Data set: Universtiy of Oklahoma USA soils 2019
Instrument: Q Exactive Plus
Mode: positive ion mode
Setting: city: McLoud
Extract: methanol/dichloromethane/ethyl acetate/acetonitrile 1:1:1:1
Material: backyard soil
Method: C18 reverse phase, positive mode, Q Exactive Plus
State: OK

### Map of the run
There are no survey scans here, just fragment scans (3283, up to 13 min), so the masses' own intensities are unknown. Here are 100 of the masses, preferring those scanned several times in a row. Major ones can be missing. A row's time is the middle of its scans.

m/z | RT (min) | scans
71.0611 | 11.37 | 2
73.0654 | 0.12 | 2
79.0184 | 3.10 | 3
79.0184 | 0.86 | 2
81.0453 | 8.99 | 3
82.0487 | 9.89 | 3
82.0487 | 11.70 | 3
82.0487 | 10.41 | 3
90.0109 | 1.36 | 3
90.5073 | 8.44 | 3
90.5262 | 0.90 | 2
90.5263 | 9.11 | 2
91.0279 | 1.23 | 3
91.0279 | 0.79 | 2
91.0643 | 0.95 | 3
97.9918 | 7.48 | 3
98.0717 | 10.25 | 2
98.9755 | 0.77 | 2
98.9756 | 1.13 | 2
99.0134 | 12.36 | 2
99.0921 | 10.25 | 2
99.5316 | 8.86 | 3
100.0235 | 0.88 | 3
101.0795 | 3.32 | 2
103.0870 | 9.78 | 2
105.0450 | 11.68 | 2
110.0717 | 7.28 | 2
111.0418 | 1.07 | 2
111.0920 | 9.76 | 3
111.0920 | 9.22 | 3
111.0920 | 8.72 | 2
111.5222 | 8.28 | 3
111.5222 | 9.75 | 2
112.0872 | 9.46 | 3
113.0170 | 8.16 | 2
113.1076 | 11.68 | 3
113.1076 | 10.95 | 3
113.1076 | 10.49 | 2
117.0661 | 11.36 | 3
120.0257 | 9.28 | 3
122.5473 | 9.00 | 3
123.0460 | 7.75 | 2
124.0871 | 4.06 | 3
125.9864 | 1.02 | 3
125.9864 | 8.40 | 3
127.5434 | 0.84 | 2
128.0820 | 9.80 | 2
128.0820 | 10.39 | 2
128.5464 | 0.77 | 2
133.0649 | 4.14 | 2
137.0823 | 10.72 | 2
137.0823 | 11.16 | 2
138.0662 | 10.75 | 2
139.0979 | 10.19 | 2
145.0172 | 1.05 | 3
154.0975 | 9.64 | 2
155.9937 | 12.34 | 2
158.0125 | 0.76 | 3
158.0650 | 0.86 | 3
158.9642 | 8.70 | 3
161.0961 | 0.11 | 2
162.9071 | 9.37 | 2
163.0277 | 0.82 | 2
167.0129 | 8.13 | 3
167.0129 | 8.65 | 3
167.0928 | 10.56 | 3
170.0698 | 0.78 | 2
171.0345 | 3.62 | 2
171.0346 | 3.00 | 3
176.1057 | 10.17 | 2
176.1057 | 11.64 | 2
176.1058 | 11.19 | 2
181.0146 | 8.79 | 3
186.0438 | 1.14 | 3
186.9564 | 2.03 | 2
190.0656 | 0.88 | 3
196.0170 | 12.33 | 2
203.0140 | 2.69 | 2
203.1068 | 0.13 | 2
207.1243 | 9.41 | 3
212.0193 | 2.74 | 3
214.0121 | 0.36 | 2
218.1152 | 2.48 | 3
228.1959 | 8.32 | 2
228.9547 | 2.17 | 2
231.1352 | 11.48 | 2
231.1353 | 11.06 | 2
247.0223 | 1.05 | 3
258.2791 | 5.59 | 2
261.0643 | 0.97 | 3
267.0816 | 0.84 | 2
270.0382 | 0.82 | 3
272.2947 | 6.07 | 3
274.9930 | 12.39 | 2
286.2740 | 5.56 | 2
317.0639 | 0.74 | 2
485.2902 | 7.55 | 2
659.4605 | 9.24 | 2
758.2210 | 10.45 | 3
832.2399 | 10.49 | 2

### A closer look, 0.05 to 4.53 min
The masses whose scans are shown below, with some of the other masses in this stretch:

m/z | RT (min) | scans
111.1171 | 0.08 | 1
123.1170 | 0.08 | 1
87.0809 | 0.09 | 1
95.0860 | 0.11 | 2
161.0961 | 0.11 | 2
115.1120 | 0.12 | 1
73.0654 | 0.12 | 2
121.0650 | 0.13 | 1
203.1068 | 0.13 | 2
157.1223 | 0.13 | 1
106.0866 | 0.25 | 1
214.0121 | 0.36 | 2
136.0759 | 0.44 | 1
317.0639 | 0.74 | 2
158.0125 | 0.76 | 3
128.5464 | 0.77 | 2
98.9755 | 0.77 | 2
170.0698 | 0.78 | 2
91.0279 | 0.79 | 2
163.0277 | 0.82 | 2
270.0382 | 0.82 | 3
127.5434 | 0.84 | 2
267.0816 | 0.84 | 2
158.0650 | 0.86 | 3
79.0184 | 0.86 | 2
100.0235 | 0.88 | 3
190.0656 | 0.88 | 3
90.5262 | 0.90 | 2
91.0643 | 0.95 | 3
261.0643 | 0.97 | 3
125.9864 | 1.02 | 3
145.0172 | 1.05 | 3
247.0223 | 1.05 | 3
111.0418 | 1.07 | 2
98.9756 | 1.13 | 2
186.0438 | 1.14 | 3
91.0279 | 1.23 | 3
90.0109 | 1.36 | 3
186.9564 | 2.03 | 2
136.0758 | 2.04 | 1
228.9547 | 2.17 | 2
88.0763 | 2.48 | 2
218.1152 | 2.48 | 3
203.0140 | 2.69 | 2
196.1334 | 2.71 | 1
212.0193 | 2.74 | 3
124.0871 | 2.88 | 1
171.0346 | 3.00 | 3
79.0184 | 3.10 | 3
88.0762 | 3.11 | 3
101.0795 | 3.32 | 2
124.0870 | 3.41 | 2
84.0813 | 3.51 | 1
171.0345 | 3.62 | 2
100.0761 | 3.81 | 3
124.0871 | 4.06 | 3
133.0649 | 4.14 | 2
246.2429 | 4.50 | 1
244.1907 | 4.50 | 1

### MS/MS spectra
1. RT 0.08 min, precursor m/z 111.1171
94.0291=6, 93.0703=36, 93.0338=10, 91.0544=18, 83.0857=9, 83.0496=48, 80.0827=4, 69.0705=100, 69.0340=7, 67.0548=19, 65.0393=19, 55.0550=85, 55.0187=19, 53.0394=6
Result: Assigned ions: 69.0705 C5H9+, 67.0548 C5H7+, 55.0550 C4H7+. Ion formula C8H15+; adduct and structure open. Confidence 0.97.

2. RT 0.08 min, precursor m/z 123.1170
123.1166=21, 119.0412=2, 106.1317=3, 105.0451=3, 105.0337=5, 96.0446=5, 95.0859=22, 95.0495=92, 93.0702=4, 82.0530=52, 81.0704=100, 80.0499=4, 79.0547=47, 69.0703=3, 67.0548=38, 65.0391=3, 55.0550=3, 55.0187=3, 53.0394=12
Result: Fragments: 81.0704 C6H9+, 79.0547 C6H7+, 67.0548 C5H7+. Ion formula C9H15+; adduct and structure open. Confidence 0.98.

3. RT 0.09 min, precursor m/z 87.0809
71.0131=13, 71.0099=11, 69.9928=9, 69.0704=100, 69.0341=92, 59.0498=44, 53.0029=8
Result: Assigned product ions: 69.0704 C5H9+, 59.0498 C3H7O+. C5H11O+; most likely C5H10O as [M+H]+. No structure assigned. Confidence 0.93. Class: Organooxygen compounds.
Possible structures for C5H10O [M+H]+ (probability): 2-methyl-3-buten-2-ol, C=CC(C)(C)O 0.36; Cyclopentanol, OC1CCCC1 0.08; 2-Pentanone, CCCC(C)=O 0.03; Isovaleraldehyde, CC(C)CC=O 0.03; 2-methylbutanal, CCC(C)C=O 0.03; other 0.47

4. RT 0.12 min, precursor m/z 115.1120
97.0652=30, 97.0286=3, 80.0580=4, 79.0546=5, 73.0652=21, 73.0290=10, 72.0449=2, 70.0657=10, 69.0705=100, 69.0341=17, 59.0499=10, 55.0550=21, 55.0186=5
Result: C7H15O+; most likely C7H14O as [M+H]+. No structure assigned. Confidence 0.93.

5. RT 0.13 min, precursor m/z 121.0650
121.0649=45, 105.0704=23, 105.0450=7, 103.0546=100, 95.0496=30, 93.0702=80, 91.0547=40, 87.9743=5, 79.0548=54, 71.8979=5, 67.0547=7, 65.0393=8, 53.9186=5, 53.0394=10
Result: Fragments: 103.0546 C8H7+, 93.0702 C7H9+, 91.0547 C7H7+, 79.0548 C6H7+. Ion formula C8H9O+; adduct and structure open. Confidence 1.00.

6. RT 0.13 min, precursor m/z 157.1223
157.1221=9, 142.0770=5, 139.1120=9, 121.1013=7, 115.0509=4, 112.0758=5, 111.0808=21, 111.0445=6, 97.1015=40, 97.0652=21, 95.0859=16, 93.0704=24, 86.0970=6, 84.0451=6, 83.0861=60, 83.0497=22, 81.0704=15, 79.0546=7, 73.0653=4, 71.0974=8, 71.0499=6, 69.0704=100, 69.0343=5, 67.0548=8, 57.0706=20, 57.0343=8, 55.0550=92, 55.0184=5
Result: Peaks explained: 97.1015 C7H13+, 83.0861 C6H11+, 69.0704 C5H9+, 55.0550 C4H7+. C9H17O2+; most likely C9H16O2 as [M+H]+. No structure assigned. Confidence 0.96. Class: Lactones.
Possible structures for C9H16O2 [M+H]+ (probability): Hept-trans-2-en-1-yl acetate, CCCCC=CCOC(C)=O 0.07; hex-2-en-1-yl propanoate, CCCC=CCOC(=O)CC 0.06; Delta-nonalactone, CCCCC1CCCC(=O)O1 0.04; Allyl hexanoate, C=CCOC(=O)CCCCC 0.03; other 0.80

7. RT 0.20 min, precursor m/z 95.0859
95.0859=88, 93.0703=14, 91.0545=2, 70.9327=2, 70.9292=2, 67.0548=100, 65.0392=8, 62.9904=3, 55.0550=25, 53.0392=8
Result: Fragments: 67.0548 C5H7+, 55.0550 C4H7+. Ion formula C7H11+; adduct and structure open. Confidence 1.00.

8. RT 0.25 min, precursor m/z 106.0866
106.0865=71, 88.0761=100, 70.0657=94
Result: Assigned ions: 88.0761 C4H10NO+, 70.0657 C4H8N+. [M+H]+ of C4H11NO2: Diethanolamine, OCCNCCO. Confidence 0.92.
Possible structures for C4H11NO2 [M+H]+ (probability): Diethanolamine, OCCNCCO 0.92; other 0.08

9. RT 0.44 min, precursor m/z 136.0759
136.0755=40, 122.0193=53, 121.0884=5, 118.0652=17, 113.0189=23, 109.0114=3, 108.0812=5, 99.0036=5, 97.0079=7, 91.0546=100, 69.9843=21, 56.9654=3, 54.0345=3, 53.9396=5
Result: Fragment formulas: 118.0652 C8H8N+, 108.0812 C7H10N+, 91.0546 C7H7+. Ion formula C8H10NO+; adduct and structure open. Confidence 0.94.

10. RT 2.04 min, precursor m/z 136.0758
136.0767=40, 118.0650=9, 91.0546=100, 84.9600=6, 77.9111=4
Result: Fragment formulas: 118.0650 C8H8N+, 91.0546 C7H7+. Ion formula C8H10NO+; adduct and structure open. Confidence 1.00.

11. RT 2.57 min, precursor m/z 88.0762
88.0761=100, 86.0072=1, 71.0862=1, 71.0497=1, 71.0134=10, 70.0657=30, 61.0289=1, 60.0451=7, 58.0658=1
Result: Assigned product ions: 70.0657 C4H8N+, 60.0451 C2H6NO+. C4H10NO+; most likely C4H9NO as [M+H]+. No structure assigned. Confidence 0.97.
Possible structures for C4H9NO [M+H]+ (probability): 2-(1-Aziridinyl)ethanol, OCCN1CC1 0.32; pyrrolidin-3-ol, OC1CCNC1 0.06; 3-aminobutan-2-one, CC(=O)C(C)N 0.05; other 0.57

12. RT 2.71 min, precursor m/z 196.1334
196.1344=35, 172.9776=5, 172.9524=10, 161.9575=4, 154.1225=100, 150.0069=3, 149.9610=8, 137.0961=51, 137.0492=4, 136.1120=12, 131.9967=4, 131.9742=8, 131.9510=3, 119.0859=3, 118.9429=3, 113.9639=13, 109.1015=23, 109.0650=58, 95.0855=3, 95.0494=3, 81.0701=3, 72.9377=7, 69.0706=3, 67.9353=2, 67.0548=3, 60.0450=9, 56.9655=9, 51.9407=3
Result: Peaks explained: 154.1225 C9H16NO+, 137.0961 C9H13O+, 109.0650 C7H9O+. Ion formula C11H18NO2+; adduct and structure open. Confidence 1.00.

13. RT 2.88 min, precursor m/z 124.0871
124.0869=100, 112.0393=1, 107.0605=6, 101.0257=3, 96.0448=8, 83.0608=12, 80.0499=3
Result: Fragments: 107.0605 C6H7N2+, 83.0608 C4H7N2+. Ion formula C6H10N3+; adduct and structure open. Confidence 1.00.

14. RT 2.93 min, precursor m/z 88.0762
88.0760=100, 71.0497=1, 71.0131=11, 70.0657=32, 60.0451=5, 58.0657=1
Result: Fragment formulas: 70.0657 C4H8N+, 60.0451 C2H6NO+. C4H10NO+; most likely C4H9NO as [M+H]+. No structure assigned. Confidence 0.97.
Possible structures for C4H9NO [M+H]+ (probability): 2-(1-Aziridinyl)ethanol, OCCN1CC1 0.32; pyrrolidin-3-ol, OC1CCNC1 0.06; 3-aminobutan-2-one, CC(=O)C(C)N 0.05; other 0.57

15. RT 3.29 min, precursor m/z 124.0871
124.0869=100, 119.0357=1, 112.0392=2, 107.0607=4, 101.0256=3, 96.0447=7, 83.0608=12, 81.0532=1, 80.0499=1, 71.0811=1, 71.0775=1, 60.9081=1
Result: Ion formula C6H10N3+; adduct and structure open. Confidence 1.00.

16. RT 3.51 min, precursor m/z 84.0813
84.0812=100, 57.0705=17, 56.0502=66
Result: Fragments: 57.0705 C4H9+, 56.0502 C3H6N+. Ion formula C5H10N+; adduct and structure open. Confidence 1.00.
Possible structures (probability): Pentanenitrile, CCCCC#N as [M+H]+ 0.11; piperidin-2-ol, OC1CCCCN1 as [M+H-H2O]+ 0.03; piperidin-4-ol, OC1CCNCC1 as [M+H-H2O]+ 0.03; Prolinol, OCC1CCCN1 as [M+H-H2O]+ 0.03; Pentanamide, CCCCC(N)=O as [M+H-H2O]+ 0.03; other 0.77

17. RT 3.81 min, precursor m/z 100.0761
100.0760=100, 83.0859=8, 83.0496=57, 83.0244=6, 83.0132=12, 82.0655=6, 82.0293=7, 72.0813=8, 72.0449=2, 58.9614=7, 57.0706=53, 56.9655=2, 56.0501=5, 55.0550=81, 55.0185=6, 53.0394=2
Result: Assigned product ions: 83.0496 C5H7O+, 72.0813 C4H10N+, 57.0706 C4H9+, 55.0550 C4H7+. Ion formula C5H10NO+; adduct and structure open. Confidence 1.00.

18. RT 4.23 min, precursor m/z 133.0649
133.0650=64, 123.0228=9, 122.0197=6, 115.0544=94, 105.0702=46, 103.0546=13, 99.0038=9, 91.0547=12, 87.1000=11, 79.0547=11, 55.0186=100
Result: Peaks explained: 115.0544 C9H7+, 55.0186 C3H3O+. Neutral formula C9H8O ([M+H]+); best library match cinnamaldehyde, SMILES O=CC=Cc1ccccc1.

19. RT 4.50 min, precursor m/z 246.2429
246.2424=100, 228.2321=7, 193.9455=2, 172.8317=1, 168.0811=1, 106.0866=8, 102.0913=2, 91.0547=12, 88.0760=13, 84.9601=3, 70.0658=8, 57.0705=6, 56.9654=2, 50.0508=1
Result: Fragments: 228.2321 C14H30NO+, 57.0705 C4H9+. Ion formula C14H32NO2+; adduct and structure open. Confidence 1.00.

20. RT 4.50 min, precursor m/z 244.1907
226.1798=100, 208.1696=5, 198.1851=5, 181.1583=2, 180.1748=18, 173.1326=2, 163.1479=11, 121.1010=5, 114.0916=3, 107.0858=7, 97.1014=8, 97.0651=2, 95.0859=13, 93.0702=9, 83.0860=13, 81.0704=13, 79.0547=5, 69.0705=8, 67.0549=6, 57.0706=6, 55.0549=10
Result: Fragment formulas: 226.1798 C13H24NO2+, 180.1748 C12H22N+. C13H26NO3+; most likely C13H25NO3 as [M+H]+. No structure assigned. Confidence 0.98.
Possible structures for C13H25NO3 [M+H]+ (probability): 13-amino-13-oxotridecanoic acid, NC(=O)CCCCCCCCCCCC(=O)O (in silico) 0.21; other 0.79

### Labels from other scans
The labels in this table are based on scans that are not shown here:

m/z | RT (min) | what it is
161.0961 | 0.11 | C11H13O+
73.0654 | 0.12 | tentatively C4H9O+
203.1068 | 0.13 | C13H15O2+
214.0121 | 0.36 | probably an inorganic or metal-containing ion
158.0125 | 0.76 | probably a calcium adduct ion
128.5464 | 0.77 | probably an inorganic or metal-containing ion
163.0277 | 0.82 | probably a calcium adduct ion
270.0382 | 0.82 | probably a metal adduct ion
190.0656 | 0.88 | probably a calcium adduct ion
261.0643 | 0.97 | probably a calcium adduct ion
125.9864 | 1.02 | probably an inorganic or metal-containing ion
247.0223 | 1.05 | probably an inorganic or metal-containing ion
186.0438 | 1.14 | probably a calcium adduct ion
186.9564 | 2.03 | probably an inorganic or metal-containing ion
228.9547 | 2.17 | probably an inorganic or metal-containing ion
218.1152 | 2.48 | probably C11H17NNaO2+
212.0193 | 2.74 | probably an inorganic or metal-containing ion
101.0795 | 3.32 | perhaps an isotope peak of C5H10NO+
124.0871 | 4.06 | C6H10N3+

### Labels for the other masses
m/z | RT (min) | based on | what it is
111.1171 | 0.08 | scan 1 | C8H15+
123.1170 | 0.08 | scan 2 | C9H15+
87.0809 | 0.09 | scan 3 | probably C5H10O [M+H]+
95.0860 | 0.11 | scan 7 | C7H11+
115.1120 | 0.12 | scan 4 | probably C7H14O [M+H]+
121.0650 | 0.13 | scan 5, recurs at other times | C8H9O+ (perhaps background, or a peak's tail)
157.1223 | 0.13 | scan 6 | probably C9H16O2 [M+H]+
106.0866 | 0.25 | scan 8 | Diethanolamine, C4H11NO2 [M+H]+, usually a lab contaminant
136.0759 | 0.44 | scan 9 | C8H10NO+
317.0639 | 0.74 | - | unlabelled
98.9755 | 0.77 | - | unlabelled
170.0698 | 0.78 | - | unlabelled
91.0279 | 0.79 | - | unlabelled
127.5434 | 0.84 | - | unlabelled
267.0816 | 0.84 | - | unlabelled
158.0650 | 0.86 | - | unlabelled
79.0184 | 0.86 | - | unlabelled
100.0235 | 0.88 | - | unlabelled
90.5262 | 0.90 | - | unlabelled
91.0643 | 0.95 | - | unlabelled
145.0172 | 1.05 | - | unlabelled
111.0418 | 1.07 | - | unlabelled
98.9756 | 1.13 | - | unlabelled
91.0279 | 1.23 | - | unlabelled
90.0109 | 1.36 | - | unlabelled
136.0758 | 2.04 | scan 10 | C8H10NO+
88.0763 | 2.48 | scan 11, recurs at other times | probably C4H9NO [M+H]+ (perhaps background, or a peak's tail)
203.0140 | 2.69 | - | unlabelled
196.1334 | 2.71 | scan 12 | C11H18NO2+
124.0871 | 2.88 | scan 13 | C6H10N3+
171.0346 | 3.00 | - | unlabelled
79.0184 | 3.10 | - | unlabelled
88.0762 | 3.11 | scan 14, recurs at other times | probably C4H9NO [M+H]+ (perhaps background, or a peak's tail)
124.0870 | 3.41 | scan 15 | C6H10N3+
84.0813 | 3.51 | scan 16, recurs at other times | C5H10N+ (perhaps background, or a peak's tail)
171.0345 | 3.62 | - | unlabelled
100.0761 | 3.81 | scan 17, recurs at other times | C5H10NO+ (perhaps background, or a peak's tail)
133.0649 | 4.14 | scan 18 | putatively cinnamaldehyde, C9H8O [M+H]+
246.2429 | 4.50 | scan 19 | C14H32NO2+
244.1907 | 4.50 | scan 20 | probably C13H25NO3 [M+H]+